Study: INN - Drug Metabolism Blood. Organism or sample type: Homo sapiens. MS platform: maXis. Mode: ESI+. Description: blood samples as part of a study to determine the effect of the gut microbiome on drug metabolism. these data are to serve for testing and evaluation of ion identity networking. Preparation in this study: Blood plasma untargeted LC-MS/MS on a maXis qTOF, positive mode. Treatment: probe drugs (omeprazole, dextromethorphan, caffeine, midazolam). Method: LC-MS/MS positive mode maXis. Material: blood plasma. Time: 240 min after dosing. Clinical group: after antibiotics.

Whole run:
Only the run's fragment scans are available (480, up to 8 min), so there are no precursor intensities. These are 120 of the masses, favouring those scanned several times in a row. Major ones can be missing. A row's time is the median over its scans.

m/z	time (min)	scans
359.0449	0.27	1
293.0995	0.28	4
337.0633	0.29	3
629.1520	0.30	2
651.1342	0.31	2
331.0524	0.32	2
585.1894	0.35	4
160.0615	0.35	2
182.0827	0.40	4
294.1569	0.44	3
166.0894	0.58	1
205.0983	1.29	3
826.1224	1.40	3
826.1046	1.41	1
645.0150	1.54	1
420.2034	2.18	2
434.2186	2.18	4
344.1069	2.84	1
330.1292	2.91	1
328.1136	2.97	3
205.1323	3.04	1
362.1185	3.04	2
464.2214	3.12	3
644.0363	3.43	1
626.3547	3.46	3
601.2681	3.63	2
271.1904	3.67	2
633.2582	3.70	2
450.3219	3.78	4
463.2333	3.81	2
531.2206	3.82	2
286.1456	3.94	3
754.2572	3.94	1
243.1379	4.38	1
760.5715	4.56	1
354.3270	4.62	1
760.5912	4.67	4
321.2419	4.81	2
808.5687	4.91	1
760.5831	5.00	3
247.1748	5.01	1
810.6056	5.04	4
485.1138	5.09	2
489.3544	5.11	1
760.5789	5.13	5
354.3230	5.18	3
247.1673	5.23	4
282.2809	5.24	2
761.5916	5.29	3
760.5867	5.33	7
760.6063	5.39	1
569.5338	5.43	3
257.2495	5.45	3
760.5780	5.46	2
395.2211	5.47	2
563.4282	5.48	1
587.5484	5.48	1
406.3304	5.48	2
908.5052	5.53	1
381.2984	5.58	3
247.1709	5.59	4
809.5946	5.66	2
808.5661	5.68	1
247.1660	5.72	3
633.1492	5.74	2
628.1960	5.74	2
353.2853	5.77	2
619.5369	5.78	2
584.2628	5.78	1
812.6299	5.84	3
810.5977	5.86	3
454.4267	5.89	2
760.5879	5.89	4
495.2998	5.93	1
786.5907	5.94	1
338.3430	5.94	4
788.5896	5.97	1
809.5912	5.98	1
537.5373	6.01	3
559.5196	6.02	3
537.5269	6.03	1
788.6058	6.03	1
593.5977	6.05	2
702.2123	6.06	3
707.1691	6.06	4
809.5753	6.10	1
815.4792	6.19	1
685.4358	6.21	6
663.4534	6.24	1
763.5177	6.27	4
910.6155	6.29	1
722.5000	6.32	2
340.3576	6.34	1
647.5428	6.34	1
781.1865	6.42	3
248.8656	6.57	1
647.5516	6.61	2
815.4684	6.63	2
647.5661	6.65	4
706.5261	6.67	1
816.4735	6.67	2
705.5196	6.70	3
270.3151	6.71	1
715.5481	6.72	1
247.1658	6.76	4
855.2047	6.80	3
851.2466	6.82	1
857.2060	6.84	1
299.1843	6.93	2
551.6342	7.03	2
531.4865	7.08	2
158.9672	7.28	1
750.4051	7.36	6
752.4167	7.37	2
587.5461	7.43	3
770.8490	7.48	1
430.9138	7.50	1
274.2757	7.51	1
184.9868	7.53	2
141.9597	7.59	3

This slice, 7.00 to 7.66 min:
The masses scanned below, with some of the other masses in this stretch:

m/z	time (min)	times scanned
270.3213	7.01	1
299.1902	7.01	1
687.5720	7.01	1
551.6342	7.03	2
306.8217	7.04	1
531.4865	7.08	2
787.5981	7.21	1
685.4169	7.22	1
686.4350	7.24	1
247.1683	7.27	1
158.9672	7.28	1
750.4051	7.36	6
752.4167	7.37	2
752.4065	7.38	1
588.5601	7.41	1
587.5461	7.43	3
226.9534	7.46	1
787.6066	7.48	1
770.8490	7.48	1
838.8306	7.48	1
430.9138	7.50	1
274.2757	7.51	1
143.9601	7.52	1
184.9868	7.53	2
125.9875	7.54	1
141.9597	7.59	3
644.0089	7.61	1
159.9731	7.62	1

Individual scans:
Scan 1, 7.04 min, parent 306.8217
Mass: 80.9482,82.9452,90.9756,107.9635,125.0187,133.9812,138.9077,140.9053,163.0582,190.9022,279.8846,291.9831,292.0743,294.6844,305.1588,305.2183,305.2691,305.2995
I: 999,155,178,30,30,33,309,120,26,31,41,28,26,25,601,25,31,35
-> Likely inorganic or metal-containing ion. Estimated probability 0.80.

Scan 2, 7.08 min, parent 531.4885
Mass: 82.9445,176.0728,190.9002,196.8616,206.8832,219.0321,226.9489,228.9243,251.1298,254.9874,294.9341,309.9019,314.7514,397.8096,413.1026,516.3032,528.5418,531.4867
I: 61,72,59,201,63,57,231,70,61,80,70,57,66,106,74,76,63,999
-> Composition C32H64N2NaO2+; not identified further. Another ion of the same compound would help confirm this.

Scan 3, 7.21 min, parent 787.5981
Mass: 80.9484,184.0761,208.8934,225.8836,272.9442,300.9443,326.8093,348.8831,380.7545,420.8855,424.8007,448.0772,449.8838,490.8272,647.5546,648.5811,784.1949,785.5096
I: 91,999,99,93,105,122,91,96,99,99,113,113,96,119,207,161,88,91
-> Tentative composition C43H84N2O8P+.
Annotated peaks: 184.0761 = C12H10NO+

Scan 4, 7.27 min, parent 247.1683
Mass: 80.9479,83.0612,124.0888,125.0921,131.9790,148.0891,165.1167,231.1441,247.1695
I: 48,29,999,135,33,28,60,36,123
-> Tentative composition C16H23O2+. Estimated probability 0.54.

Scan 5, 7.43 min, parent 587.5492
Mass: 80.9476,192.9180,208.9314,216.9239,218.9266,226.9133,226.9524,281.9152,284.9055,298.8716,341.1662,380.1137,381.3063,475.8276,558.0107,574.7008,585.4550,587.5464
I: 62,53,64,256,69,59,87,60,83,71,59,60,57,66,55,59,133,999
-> Composition C36H72N2NaO2+; not identified further. Another ion of the same compound would help confirm this.

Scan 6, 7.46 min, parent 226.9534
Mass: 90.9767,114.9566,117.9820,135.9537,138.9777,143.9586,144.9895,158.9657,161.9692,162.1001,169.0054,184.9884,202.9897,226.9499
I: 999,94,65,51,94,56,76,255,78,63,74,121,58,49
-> Likely salt cluster ion. Estimated probability 0.80.

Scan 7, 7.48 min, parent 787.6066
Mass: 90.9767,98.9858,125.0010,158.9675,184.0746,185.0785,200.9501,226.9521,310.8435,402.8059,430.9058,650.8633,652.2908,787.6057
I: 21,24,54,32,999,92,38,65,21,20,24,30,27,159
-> Tentative composition C44H85NO8P+. The selected precursor is its M+1 isotope peak. Estimated probability 0.73.

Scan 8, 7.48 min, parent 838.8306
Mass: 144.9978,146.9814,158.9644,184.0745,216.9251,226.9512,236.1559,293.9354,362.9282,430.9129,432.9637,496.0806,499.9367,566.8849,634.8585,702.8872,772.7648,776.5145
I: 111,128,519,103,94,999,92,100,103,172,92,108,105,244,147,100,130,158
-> Reads as salt cluster ion (C12H8O20F6Na11+). A better scan would help confirm this. Estimated probability 0.74.

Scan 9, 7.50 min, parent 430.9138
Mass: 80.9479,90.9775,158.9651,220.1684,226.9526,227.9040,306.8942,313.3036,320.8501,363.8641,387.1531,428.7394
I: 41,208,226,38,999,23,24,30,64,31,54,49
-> Likely salt cluster ion. Estimated probability 0.80.

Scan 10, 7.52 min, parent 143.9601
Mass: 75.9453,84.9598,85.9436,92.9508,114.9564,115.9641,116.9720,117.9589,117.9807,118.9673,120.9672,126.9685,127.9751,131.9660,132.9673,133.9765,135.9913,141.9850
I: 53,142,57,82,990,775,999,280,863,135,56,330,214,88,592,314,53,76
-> Likely inorganic or metal-containing ion. Estimated probability 0.80.

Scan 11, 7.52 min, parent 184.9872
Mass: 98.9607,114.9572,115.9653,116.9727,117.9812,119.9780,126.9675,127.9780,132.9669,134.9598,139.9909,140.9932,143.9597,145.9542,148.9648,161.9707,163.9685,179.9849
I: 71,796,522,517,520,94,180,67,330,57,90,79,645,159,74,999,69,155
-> Likely inorganic or metal-containing ion. Estimated probability 0.80.

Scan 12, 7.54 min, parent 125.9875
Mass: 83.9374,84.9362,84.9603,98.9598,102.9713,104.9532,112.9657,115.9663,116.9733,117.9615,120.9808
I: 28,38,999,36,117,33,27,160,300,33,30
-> Likely inorganic or metal-containing ion. A better scan would help confirm this. Estimated probability 0.53.

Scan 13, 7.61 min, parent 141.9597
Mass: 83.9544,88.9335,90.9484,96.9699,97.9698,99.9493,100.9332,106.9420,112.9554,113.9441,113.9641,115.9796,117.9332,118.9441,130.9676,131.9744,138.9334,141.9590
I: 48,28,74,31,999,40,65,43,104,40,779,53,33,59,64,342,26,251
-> Likely inorganic or metal-containing ion. Estimated probability 0.80.

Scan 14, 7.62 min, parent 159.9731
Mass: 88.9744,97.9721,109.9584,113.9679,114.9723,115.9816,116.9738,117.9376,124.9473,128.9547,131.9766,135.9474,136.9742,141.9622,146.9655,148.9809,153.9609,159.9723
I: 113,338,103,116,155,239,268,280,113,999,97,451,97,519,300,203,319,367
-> Likely inorganic or metal-containing ion. A better scan would help confirm this. Estimated probability 0.78.

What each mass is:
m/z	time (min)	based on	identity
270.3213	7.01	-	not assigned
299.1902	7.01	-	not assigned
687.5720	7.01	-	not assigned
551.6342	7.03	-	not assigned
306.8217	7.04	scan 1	probably an inorganic or metal-containing ion
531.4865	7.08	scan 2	probably C32H64N2NaO2+
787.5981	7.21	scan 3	tentatively C43H84N2O8P+
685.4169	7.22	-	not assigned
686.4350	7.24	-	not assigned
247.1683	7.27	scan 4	tentatively C16H23O2+
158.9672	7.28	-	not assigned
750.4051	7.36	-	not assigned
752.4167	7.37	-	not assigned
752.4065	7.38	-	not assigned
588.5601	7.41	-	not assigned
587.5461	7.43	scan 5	probably C36H72N2NaO2+
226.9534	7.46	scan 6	probably a salt cluster ion
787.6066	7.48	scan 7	perhaps an isotope peak of C44H85NO8P+
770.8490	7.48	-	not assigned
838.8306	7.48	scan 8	probably a salt cluster ion
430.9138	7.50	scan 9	probably a salt cluster ion
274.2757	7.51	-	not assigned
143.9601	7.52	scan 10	probably an inorganic or metal-containing ion
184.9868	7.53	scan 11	probably an inorganic or metal-containing ion
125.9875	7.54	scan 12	probably an inorganic or metal-containing ion
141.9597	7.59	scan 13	probably an inorganic or metal-containing ion
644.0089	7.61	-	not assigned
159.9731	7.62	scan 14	probably an inorganic or metal-containing ion